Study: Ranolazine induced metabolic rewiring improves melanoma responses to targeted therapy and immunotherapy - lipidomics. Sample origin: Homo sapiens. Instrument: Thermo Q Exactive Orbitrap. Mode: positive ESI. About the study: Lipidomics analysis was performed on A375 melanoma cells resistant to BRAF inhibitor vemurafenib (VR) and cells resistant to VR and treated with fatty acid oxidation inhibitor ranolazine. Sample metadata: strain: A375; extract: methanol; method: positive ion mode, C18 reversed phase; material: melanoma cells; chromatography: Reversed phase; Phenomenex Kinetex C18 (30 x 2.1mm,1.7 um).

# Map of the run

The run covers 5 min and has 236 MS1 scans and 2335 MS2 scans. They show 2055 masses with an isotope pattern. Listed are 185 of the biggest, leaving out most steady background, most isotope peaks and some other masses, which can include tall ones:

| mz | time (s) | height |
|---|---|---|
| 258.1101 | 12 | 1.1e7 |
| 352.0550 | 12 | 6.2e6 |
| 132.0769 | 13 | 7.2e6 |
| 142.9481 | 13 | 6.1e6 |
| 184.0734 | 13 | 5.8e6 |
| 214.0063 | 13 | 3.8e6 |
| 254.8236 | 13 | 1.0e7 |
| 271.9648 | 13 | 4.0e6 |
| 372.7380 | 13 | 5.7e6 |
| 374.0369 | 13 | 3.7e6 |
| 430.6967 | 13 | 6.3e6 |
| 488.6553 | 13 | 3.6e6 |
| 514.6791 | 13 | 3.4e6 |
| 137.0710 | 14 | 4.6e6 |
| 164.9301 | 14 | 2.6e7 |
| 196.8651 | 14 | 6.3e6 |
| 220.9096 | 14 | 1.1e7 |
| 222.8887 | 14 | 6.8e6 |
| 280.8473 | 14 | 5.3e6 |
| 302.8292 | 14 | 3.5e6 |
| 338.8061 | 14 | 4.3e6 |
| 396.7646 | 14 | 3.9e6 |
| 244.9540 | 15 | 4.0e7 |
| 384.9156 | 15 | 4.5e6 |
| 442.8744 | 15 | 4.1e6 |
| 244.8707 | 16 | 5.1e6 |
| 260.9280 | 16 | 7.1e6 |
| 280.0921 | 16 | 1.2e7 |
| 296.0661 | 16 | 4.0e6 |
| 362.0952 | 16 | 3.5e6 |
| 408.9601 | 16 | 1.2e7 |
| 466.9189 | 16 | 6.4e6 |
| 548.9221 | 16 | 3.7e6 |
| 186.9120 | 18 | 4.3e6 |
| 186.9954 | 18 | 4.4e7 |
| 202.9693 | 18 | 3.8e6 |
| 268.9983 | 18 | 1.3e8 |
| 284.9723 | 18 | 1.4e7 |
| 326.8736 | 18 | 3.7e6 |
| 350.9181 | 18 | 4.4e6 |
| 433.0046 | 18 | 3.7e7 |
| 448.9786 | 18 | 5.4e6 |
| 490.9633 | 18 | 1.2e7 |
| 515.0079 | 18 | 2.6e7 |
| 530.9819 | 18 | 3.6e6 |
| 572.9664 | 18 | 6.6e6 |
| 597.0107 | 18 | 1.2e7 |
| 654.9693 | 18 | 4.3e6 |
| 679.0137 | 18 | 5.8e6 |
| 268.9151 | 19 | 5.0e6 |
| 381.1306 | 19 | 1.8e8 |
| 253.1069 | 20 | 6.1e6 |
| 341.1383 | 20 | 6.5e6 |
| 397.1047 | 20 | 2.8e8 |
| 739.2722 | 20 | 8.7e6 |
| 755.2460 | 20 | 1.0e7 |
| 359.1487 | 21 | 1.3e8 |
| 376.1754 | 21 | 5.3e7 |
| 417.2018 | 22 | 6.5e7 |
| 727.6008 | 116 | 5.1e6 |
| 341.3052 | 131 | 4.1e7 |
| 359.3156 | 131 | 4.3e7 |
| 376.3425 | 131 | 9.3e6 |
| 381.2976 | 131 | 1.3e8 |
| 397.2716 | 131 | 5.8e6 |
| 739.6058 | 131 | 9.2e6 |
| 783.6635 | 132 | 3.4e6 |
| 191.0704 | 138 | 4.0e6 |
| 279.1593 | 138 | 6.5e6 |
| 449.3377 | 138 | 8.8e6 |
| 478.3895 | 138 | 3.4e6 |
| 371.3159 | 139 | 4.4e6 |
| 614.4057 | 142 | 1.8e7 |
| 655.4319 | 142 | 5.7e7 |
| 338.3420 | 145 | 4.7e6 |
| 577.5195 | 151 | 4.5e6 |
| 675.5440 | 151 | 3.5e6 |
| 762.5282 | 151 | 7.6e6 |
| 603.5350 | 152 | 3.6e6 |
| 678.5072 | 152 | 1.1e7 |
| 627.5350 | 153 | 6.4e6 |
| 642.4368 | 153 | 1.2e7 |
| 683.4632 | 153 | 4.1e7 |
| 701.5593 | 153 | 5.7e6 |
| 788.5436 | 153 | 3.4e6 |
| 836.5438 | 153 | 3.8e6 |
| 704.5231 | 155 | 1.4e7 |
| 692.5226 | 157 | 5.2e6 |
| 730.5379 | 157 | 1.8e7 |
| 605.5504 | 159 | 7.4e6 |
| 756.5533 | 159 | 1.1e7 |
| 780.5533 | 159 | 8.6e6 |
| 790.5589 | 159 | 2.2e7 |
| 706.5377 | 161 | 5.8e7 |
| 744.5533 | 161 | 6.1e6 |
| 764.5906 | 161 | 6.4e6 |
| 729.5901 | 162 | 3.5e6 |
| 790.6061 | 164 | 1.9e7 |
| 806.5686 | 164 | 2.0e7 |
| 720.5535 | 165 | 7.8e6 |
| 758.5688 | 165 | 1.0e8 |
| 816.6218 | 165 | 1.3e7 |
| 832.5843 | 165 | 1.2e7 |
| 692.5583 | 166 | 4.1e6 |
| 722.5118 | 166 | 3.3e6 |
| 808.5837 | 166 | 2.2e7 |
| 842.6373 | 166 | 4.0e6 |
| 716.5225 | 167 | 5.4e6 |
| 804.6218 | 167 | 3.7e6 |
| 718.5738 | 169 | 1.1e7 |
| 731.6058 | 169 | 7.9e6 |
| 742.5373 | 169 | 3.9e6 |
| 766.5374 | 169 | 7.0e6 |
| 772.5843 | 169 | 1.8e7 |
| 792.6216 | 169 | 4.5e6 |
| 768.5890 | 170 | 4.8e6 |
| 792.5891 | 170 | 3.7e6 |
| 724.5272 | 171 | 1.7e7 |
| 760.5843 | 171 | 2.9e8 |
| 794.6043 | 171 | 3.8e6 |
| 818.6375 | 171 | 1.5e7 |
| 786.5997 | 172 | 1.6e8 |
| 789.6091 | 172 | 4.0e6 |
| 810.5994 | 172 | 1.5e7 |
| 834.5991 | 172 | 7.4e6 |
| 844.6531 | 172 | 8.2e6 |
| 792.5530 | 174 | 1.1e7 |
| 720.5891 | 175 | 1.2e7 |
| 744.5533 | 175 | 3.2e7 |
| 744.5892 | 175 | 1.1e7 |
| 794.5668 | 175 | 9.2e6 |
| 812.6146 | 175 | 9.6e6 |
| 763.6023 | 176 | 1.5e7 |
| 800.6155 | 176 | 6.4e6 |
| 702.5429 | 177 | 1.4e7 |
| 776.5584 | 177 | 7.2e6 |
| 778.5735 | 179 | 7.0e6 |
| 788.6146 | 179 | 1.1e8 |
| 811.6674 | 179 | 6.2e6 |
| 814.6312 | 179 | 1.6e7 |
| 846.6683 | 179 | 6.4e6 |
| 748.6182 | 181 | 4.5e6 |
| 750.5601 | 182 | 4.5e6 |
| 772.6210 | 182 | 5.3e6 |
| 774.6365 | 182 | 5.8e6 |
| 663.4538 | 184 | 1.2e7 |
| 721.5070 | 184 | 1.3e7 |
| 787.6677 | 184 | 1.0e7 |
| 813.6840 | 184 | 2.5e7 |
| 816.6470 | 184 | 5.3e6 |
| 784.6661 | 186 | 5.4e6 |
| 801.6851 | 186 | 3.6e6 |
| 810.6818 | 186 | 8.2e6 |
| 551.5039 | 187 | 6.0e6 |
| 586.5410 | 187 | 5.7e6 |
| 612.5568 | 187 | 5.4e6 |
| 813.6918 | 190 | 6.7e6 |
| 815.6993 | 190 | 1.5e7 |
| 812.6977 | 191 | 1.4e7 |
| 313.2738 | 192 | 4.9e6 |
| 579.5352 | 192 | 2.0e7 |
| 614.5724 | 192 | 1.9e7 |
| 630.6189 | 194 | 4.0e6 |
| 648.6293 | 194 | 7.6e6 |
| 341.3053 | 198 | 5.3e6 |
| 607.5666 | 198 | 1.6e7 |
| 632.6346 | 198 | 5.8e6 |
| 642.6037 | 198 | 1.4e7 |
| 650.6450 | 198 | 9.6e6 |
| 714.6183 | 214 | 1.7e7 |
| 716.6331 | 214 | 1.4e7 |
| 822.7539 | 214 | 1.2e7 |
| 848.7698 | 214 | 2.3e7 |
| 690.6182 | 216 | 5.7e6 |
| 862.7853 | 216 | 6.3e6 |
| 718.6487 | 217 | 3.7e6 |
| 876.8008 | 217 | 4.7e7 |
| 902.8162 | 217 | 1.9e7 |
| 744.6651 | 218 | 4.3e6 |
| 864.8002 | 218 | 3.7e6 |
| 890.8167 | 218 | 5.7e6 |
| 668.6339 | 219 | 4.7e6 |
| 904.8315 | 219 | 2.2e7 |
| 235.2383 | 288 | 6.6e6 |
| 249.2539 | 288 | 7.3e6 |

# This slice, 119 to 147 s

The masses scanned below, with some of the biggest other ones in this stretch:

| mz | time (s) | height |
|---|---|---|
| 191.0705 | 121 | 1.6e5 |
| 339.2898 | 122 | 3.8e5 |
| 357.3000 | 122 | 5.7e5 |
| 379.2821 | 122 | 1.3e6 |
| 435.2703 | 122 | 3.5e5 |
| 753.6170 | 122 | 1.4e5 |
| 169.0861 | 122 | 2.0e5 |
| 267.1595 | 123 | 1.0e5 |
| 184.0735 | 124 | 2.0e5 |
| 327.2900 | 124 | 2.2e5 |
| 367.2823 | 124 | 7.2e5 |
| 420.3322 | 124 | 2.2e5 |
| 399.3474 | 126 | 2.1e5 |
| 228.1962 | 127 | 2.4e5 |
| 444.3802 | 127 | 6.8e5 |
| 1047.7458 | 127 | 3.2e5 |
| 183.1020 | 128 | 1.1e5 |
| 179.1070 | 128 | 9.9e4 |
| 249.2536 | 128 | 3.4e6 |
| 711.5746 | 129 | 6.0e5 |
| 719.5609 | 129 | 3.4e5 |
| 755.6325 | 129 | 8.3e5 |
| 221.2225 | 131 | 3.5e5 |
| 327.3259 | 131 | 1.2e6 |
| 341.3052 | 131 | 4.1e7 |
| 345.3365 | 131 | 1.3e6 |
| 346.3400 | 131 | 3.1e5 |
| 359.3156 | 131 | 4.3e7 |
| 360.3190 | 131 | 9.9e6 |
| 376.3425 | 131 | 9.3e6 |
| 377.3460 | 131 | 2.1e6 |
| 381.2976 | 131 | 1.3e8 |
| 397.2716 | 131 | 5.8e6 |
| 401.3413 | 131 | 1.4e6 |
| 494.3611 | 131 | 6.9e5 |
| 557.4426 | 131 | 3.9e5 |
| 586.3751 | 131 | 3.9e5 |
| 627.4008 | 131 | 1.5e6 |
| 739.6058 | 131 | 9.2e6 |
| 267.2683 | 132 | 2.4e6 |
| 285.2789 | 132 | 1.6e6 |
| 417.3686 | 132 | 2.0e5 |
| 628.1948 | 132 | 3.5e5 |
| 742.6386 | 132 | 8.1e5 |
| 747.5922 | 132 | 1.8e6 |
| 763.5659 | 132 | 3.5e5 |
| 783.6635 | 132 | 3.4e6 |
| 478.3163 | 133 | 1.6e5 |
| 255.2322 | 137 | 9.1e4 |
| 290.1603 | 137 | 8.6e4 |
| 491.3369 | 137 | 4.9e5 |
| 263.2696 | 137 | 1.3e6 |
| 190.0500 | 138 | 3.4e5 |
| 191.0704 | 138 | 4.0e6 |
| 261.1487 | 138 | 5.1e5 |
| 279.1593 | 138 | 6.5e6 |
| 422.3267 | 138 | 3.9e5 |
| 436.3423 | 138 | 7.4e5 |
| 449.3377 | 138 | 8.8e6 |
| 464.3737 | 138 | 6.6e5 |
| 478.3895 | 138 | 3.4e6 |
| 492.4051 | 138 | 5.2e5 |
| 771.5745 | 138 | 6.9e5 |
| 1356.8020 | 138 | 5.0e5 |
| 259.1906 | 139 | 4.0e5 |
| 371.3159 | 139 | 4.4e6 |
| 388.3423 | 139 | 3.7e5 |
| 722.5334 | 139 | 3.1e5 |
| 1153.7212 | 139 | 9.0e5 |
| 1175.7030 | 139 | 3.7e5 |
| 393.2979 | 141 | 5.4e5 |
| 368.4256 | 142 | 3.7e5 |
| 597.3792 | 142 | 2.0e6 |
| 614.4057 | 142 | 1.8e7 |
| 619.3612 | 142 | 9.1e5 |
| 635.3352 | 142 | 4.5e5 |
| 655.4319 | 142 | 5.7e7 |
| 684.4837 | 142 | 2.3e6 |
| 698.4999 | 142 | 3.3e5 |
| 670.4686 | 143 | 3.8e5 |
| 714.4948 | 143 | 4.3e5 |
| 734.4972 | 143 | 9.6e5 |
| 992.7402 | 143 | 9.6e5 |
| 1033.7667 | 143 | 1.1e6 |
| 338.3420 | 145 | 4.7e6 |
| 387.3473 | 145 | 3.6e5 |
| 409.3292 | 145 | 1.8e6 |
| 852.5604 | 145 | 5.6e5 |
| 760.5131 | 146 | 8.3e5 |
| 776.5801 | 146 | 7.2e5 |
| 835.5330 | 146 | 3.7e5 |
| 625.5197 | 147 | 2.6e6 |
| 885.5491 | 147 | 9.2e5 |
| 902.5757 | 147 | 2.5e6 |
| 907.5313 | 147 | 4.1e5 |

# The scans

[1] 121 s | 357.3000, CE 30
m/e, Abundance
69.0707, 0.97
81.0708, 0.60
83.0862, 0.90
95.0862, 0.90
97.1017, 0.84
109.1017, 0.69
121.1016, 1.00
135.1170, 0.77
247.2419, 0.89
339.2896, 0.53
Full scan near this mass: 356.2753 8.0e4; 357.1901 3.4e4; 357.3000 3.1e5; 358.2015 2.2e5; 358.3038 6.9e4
[M+H]+ of MG 18:1, C21H40O4.

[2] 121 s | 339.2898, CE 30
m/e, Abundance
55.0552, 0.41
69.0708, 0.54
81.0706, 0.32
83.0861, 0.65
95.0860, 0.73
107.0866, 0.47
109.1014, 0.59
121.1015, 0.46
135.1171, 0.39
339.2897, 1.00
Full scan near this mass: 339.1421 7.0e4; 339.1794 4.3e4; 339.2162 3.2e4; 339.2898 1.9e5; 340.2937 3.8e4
Elutes with scan 1, and the two masses fit one molecule, C21H40O4, as [M+H]+ there and [M+H-H2O]+ here. The ion is then C21H39O3+.

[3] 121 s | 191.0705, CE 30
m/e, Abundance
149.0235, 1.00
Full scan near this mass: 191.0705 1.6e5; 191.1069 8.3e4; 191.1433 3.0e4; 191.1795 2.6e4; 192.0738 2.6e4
Ion formula C11H11O3+; adduct and structure open.
Structure candidates for C11H12O4 [M+H-H2O]+, most likely first:
- 0.19 2-propoxycarbonylbenzoic acid, CCCOC(=O)c1ccccc1C(=O)O
- 0.81 not listed

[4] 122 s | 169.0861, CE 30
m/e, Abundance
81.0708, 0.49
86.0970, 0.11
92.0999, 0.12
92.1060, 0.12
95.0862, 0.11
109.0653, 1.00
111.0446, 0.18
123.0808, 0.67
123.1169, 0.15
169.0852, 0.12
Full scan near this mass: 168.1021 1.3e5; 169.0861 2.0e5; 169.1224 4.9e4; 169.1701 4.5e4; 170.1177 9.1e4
The ion is best explained as C9H13O3+.

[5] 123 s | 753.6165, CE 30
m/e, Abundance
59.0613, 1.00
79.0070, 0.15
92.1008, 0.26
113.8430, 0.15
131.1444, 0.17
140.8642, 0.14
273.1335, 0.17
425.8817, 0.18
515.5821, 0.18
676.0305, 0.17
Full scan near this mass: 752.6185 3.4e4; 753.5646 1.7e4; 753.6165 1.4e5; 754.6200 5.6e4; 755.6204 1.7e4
Small ions: 131.1444 C8H19O+, 59.0613 C2H7N2+.

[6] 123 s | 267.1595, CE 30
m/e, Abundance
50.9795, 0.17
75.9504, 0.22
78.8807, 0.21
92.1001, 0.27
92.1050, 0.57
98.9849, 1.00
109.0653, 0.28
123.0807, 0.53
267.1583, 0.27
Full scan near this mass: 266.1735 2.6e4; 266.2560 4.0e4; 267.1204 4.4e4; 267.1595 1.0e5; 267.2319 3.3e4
Ion formula C15H23O4+; adduct and structure open. A better scan would help confirm this. Some main peaks are unassigned, so the spectrum may be mixed. The spectrum may be mixed.

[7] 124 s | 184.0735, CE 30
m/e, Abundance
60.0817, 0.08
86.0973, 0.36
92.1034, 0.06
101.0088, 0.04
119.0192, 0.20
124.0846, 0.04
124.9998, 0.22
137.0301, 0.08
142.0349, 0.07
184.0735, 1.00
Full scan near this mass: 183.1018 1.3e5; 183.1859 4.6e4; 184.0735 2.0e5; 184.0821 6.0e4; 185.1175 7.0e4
Ion formula C5H15NO4P+; adduct and structure open.

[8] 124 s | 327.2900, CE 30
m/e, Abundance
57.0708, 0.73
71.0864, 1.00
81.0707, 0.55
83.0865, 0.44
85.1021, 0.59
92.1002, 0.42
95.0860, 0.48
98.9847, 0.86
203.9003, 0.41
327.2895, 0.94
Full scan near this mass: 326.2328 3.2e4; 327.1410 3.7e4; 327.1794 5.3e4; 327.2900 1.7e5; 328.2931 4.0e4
Best ion formula, uncertain: C20H39O3+. The spectrum may be mixed.

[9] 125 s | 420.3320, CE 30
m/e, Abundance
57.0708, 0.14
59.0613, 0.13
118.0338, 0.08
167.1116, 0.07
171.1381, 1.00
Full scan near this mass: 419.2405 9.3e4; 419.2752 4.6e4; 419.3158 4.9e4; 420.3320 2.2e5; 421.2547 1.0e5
Small ions: 59.0613 C2H7N2+, 57.0708 C4H9+.

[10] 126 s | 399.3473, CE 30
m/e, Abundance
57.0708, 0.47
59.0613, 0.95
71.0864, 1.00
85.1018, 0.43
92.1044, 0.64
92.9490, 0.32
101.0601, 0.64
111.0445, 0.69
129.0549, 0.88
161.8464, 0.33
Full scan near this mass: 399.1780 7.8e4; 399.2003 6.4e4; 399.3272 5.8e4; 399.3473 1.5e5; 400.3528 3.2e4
Fragments: 129.0549 C6H9O3+, 71.0864 C5H11+. Ion C24H47O4+, likely [M+H]+ of C24H46O4; structure open. Class: Fatty Acyls. The spectrum may be mixed.
Structure candidates for C24H46O4 [M+H]+, most likely first:
- 0.16 bis(7-methyloctyl) hexanedioate, CC(C)CCCCCCOC(=O)CCCCC(=O)OCCCCCCC(C)C
- 0.03 dinonyl hexanedioate, CCCCCCCCCOC(=O)CCCCC(=O)OCCCCCCCCC
- 0.81 not listed

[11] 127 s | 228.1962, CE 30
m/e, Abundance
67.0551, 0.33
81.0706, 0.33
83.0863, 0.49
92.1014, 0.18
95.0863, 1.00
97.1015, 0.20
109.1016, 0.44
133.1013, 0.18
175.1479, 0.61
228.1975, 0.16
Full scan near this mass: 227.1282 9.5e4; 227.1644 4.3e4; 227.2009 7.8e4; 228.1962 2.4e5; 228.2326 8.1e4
Fragment formulas: 109.1016 C8H13+, 95.0863 C7H11+, 83.0863 C6H11+, 81.0706 C6H9+. Ion formula C13H26NO2+; adduct and structure open.

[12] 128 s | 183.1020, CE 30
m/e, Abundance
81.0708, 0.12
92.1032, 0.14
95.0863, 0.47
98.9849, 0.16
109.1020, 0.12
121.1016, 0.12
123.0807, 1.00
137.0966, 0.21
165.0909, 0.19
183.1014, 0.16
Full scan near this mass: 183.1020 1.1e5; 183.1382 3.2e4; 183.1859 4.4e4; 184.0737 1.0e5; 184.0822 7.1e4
Neutral losses: C2H4O2 to 123.0807. Ion C10H15O3+, likely [M+H]+ of C10H14O3; structure open. The spectrum may be mixed.

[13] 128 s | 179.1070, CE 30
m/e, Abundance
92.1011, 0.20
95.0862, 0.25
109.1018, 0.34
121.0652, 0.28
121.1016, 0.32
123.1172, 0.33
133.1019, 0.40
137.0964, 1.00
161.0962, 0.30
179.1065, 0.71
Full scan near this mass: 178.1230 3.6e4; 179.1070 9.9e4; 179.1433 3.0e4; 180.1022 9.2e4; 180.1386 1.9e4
Ion formula C11H15O2+; adduct and structure open.

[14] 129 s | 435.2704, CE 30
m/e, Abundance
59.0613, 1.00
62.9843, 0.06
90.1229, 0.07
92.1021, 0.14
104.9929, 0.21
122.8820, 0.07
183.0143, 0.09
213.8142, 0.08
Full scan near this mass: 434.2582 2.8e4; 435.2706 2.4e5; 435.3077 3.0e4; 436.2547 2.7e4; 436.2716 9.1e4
Small ions: 59.0613 C2H7N2+. Candidate ion formulas, none certain: C20H39N2O8+, score 0.15.

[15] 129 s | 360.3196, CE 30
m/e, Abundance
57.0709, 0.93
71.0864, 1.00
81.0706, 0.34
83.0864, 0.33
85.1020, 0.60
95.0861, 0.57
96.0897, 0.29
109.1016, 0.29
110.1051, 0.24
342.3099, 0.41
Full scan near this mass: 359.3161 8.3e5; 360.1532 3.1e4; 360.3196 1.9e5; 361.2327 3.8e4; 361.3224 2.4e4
Neutral losses: H2O to 342.3099. Probably MG 18:0, C21H42O4, as [M+H]+. What was isolated is the M+1 isotope of that ion.

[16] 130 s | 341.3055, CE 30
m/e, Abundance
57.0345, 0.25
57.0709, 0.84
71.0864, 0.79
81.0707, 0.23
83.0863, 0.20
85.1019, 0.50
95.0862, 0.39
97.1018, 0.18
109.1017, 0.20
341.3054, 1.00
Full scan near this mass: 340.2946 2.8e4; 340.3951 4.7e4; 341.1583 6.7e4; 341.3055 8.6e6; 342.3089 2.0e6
Fragments: 95.0862 C7H11+, 85.1019 C6H13+, 81.0707 C6H9+, 71.0864 C5H11+, 57.0709 C4H9+, 57.0345 C3H5O+. Ion formula C21H41O3+; adduct and structure open. Class: Glycerolipids.

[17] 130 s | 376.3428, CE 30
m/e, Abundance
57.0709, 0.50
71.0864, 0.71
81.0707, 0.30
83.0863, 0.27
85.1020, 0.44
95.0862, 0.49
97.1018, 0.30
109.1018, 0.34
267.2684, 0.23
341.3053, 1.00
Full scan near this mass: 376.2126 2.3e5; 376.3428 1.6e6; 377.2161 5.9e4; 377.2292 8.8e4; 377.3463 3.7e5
Assigned ions: 95.0862 C7H11+, 85.1020 C6H13+, 71.0864 C5H11+. Lipid MG 18:0 (C21H42O4, [M+NH4]+), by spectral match. Class: monoacylglycerol.

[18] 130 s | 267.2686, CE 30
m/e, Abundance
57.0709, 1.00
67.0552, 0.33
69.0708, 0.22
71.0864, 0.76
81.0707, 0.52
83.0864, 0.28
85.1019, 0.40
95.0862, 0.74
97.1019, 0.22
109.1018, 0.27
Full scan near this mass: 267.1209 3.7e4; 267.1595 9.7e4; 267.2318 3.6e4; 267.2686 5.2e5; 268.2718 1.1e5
Assigned product ions: 95.0862 C7H11+, 71.0864 C5H11+, 57.0709 C4H9+. Ion formula C18H35O+; adduct and structure open. Class: Fatty Acyls.

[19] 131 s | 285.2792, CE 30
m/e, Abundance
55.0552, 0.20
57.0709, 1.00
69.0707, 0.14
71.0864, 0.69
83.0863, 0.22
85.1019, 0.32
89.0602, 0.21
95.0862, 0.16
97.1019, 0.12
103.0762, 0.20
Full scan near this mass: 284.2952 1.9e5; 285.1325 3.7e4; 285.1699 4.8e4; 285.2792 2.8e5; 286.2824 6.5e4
Ion formula C18H37O2+; adduct and structure open. Class: Fatty Acyls.

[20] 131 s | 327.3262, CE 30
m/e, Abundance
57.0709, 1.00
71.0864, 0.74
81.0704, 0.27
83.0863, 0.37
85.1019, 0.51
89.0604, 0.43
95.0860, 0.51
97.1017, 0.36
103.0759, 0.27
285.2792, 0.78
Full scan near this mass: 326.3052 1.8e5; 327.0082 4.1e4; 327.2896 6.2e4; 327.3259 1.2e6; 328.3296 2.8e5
Ion C21H43O2+, likely [M+H]+ of C21H42O2; structure open. Class: Fatty Acyls.

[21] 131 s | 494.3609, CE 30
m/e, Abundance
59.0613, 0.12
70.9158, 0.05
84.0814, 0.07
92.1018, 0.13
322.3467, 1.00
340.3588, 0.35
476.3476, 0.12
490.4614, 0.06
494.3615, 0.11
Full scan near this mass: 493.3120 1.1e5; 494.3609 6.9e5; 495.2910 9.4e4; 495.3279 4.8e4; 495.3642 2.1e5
Small ions: 84.0814 C5H10N+, 59.0613 C2H7N2+.

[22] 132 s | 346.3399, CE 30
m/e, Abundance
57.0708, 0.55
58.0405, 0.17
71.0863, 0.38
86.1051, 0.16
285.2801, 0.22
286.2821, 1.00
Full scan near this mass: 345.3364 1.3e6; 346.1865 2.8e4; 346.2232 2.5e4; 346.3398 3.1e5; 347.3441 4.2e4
Best ion formula, uncertain: C21H45O3+. What was isolated is the M+1 isotope of that ion.

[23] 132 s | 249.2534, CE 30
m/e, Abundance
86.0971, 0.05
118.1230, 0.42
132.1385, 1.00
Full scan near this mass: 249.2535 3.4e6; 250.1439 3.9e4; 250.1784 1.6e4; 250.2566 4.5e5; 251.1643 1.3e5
Small ions: 132.1385 C7H18NO+, 118.1230 C6H16NO+.

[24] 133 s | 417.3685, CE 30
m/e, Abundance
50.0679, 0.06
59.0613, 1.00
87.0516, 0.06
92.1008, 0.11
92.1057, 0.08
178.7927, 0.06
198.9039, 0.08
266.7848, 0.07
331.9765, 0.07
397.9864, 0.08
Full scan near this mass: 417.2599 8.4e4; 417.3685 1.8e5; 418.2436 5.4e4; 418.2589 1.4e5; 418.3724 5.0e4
Best ion formula, uncertain: C23H49N2O4+. Another ion of the same compound would help confirm this. The spectrum may be mixed.

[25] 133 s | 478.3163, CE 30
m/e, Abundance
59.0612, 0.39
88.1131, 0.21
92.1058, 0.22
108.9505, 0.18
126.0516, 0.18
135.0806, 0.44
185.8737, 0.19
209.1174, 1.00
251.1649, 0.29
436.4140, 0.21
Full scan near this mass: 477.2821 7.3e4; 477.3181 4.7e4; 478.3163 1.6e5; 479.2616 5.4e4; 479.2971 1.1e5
Ion formula C27H44NO6+; adduct and structure open. A better scan would help confirm this.

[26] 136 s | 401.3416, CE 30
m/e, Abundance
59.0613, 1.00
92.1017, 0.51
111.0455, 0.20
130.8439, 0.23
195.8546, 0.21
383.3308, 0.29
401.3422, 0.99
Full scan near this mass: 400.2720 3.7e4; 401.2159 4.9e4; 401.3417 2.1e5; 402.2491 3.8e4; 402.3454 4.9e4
Ion formula C27H45O2+; adduct and structure open. A better scan would help confirm this. Some main peaks are unassigned, so the spectrum may be mixed.

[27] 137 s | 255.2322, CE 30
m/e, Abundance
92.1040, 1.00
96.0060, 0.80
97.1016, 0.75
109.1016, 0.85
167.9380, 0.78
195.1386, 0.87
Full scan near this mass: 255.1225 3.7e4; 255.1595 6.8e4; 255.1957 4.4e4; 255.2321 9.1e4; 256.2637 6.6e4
Best ion formula, uncertain: C16H31O2+. Some main peaks are unassigned, so the spectrum may be mixed. The spectrum may be mixed.

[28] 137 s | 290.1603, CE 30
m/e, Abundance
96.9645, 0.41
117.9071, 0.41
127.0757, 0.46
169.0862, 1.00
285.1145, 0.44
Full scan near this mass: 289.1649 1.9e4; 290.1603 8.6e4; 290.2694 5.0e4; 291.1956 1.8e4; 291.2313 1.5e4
Fragments: 169.0862 C9H13O3+, 127.0757 C7H11O2+. Best ion formula, uncertain: C13H24NO6+.
Structure candidates for C13H23NO6 [M+H]+, most likely first:
- 0.10 diethyl 2-[(2S)-4-methyl-1-nitropentan-2-yl]propanedioate, CCOC(=O)C(C(=O)OCC)C(CC(C)C)C[N+](=O)[O-]
- 0.90 not listed

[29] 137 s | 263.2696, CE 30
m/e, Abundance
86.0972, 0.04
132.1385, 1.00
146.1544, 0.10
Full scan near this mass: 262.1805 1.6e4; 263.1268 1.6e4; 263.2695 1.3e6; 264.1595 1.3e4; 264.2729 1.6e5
Best ion formula, uncertain: C14H35N2O2+. A better scan would help confirm this.

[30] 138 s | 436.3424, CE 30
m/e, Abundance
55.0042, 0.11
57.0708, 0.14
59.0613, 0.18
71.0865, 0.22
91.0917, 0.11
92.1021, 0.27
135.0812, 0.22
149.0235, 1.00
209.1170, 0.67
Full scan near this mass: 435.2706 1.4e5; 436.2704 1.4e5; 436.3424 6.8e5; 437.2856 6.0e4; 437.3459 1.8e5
Best ion formula, uncertain: C26H46NO4+. Another ion of the same compound would help confirm this.

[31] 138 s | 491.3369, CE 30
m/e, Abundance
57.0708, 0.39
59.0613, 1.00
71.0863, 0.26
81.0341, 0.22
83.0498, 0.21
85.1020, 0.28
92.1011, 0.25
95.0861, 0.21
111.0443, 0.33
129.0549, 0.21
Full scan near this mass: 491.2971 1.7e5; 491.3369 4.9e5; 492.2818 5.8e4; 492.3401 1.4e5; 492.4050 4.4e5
Small ions: 85.1020 C6H13+, 81.0341 C5H5O+, 71.0863 C5H11+, 59.0613 C2H7N2+, 57.0708 C4H9+.

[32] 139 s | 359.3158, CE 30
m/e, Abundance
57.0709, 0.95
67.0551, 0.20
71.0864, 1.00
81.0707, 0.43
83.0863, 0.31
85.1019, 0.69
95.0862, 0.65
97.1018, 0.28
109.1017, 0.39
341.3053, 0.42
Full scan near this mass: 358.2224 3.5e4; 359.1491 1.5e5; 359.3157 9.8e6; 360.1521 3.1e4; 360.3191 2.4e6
Appears at about the same time as scan 17, and together they fit one molecule, C21H42O4, as [M+NH4]+ there and [M+H]+ here. C21H42O4, seen as [M+H]+: MG 18:0.

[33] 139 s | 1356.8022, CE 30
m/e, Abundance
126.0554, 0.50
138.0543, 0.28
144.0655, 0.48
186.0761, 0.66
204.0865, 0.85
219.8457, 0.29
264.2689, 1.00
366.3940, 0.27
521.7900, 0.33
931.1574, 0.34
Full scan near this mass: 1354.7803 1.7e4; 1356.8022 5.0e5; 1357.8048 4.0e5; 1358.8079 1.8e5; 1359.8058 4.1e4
Assigned ions: 144.0655 C6H10NO3+, 126.0554 C6H8NO2+. Best ion formula, uncertain: C65H118N3O26+.

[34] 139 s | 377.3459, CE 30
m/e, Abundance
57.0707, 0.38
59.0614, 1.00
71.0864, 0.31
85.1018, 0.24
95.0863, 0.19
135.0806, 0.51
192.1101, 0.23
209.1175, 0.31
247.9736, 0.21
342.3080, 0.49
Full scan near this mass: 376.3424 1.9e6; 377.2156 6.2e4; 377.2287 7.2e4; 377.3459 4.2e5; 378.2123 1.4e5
Ion formula C21H46NO4+; adduct and structure open. What was isolated is the M+1 isotope of that ion.

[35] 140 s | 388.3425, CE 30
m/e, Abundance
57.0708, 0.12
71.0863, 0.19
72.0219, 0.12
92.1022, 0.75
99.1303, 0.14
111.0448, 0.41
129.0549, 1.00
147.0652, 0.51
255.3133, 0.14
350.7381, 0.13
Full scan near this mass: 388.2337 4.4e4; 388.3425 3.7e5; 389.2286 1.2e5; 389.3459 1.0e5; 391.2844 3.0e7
Ion formula C22H46NO4+; adduct and structure open. Class: Fatty Acyls.

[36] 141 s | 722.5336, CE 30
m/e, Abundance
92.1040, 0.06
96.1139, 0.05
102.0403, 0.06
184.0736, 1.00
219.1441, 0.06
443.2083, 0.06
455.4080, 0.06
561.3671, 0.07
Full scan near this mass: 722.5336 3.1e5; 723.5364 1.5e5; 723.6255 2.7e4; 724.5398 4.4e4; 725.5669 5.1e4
Best ion formula, uncertain: C38H77NO9P+.

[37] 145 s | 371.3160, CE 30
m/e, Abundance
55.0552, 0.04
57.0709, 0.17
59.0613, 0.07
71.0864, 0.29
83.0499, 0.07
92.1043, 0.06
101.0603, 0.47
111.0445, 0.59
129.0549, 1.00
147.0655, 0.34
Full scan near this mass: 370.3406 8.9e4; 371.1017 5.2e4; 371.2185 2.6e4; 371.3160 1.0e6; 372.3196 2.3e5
Comes out with scan 35, and the two masses fit one molecule, C22H42O4, as [M+NH4]+ there and [M+H]+ here. [M+H]+ of Di(2-ethylhexyl) adipate (C22H42O4); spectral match. CCCCC(CC)COC(=O)CCCCC(=O)OCC(CC)CCCC. (Lipids and lipid-like molecules / Fatty Acyls)

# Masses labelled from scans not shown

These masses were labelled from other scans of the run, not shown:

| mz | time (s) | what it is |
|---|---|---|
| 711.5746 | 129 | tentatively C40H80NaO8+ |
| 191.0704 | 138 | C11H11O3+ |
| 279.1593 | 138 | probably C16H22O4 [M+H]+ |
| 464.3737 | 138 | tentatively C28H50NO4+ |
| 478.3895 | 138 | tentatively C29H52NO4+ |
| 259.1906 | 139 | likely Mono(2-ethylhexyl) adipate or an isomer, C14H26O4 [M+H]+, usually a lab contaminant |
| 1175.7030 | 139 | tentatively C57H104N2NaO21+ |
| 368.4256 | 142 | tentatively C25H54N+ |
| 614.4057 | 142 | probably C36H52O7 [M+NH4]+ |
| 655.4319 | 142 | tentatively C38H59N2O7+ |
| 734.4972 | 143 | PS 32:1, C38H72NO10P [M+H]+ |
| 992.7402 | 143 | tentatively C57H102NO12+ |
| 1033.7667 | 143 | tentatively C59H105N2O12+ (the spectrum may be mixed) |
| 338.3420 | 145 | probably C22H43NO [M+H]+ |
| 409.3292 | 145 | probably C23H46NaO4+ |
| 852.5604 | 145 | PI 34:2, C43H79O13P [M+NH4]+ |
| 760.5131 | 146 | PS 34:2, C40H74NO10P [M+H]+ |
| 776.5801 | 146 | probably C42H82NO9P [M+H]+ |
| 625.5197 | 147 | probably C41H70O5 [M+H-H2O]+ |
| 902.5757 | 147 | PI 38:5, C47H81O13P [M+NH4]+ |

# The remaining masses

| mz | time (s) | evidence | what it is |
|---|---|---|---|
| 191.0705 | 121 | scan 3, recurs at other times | C11H11O3+ (perhaps background, or a peak's tail) |
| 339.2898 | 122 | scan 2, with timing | probably [M+H-H2O]+ of the molecule that gives 357.3000 (MG 18:1) |
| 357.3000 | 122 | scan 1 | MG 18:1, C21H40O4 [M+H]+ |
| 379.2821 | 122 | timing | probably [M+Na]+ of the molecule that gives 357.3000 (MG 18:1) |
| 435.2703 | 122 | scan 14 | not assigned |
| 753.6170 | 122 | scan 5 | not assigned |
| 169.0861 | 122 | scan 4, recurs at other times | C9H13O3+ (perhaps background, or a peak's tail) |
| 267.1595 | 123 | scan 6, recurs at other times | probably C15H23O4+ (the spectrum may be mixed) (perhaps background, or a peak's tail) |
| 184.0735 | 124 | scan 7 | C5H15NO4P+ |
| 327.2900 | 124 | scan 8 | tentatively C20H39O3+ (the spectrum may be mixed) |
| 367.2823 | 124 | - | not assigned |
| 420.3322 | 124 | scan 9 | not assigned |
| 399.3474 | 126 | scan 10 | probably C24H46O4 [M+H]+ (the spectrum may be mixed) |
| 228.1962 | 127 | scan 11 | C13H26NO2+ |
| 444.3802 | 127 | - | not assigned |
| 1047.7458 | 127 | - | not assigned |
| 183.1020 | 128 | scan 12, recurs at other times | probably C10H14O3 [M+H]+ (the spectrum may be mixed) (perhaps background, or a peak's tail) |
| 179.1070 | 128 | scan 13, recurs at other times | C11H15O2+ (perhaps background, or a peak's tail) |
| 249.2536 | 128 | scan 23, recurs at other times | not assigned (perhaps background, or a peak's tail) |
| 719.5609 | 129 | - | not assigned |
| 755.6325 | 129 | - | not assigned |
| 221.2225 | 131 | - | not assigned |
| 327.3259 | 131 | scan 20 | probably C21H42O2 [M+H]+ |
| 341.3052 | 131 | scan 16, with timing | probably [M+H-H2O]+ of the molecule that gives 359.3156 (putatively MG 18:0) |
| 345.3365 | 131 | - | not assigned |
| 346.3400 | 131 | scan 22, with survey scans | probably an isotope peak of 345.3365 |
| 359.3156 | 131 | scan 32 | putatively MG 18:0, C21H42O4 [M+H]+ |
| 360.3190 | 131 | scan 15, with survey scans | probably an isotope peak of 359.3156 |
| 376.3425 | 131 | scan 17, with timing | probably [M+NH4]+ of the molecule that gives 359.3156 (putatively MG 18:0) |
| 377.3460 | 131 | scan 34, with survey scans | probably an isotope peak of 376.3425 |
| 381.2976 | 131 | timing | probably [M+Na]+ of the molecule that gives 359.3156 (putatively MG 18:0) |
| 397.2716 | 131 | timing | probably [M+K]+ of the molecule that gives 359.3156 (putatively MG 18:0) |
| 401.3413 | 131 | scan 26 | probably C27H45O2+ (the spectrum may be mixed) |
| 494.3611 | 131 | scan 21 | not assigned |
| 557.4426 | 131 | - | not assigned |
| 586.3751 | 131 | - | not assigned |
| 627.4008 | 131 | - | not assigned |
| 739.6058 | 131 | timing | probably [2M+Na]+ of the molecule that gives 359.3156 (putatively MG 18:0) |
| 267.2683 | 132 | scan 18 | C18H35O+ |
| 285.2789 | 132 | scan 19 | C18H37O2+ |
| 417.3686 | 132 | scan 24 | tentatively C23H49N2O4+ (the spectrum may be mixed) |
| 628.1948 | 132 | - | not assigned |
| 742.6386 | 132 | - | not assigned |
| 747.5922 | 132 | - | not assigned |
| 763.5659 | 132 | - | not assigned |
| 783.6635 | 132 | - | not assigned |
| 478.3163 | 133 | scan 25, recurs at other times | probably C27H44NO6+ (perhaps background, or a peak's tail) |
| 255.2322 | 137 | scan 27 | tentatively C16H31O2+ (the spectrum may be mixed) |
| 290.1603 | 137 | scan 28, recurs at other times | tentatively C13H24NO6+ (perhaps background, or a peak's tail) |
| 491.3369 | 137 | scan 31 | not assigned |
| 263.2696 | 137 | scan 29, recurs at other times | tentatively C14H35N2O2+ (perhaps background, or a peak's tail) |
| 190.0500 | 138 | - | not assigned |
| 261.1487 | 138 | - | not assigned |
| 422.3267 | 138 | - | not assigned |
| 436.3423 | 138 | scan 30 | tentatively C26H46NO4+ |
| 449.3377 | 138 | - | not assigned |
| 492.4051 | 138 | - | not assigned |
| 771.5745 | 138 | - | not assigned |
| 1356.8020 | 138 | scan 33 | tentatively C65H118N3O26+ |
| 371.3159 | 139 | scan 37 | putatively Di(2-ethylhexyl) adipate, C22H42O4 [M+H]+, usually a lab contaminant |
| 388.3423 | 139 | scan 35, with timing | probably [M+NH4]+ of the molecule that gives 371.3159 (putatively Di(2-ethylhexyl) adipate), usually a lab contaminant |
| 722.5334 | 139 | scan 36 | tentatively C38H77NO9P+ |
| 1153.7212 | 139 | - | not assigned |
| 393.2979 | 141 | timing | probably [M+Na]+ of the molecule that gives 371.3159 (putatively Di(2-ethylhexyl) adipate), usually a lab contaminant |
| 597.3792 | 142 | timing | probably [M+H]+ of the molecule that gives 614.4057 (C36H52O7) |
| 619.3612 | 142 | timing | probably [M+Na]+ of the molecule that gives 614.4057 (C36H52O7) |
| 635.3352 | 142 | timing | probably [M+K]+ of the molecule that gives 614.4057 (C36H52O7) |
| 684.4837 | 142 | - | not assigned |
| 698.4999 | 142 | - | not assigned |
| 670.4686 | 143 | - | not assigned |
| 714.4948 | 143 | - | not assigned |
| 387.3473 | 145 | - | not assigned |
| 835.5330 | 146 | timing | probably [M+H]+ of the molecule that gives 852.5604 (PI 34:2) |
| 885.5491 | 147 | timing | probably [M+H]+ of the molecule that gives 902.5757 (PI 38:5) |
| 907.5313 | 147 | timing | probably [M+Na]+ of the molecule that gives 902.5757 (PI 38:5) |

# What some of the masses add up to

- At 122 s, 3 masses probably come from one molecule, MG 18:1 (C21H40O4): 357.3000 [M+H]+, 379.2821 [M+Na]+ and 339.2898 [M+H-H2O]+.
- At 131 s, 6 masses probably come from one molecule, putatively MG 18:0 (C21H42O4): 359.3156 [M+H]+, 381.2976 [M+Na]+, 376.3425 [M+NH4]+, 397.2716 [M+K]+, 341.3052 [M+H-H2O]+ and 739.6058 [2M+Na]+.
- At 139 s, 3 masses probably come from one molecule, putatively Di(2-ethylhexyl) adipate (C22H42O4), usually a lab contaminant: 371.3159 [M+H]+, 393.2979 [M+Na]+ and 388.3423 [M+NH4]+.
- At 142 s, 4 masses probably come from one molecule, C36H52O7: 614.4057 [M+NH4]+, 597.3792 [M+H]+, 619.3612 [M+Na]+ and 635.3352 [M+K]+.
- At 145 s, 2 masses probably come from one molecule, PI 34:2 (C43H79O13P): 852.5604 [M+NH4]+ and 835.5330 [M+H]+.
- At 147 s, 3 masses probably come from one molecule, PI 38:5 (C47H81O13P): 902.5757 [M+NH4]+, 885.5491 [M+H]+ and 907.5313 [M+Na]+.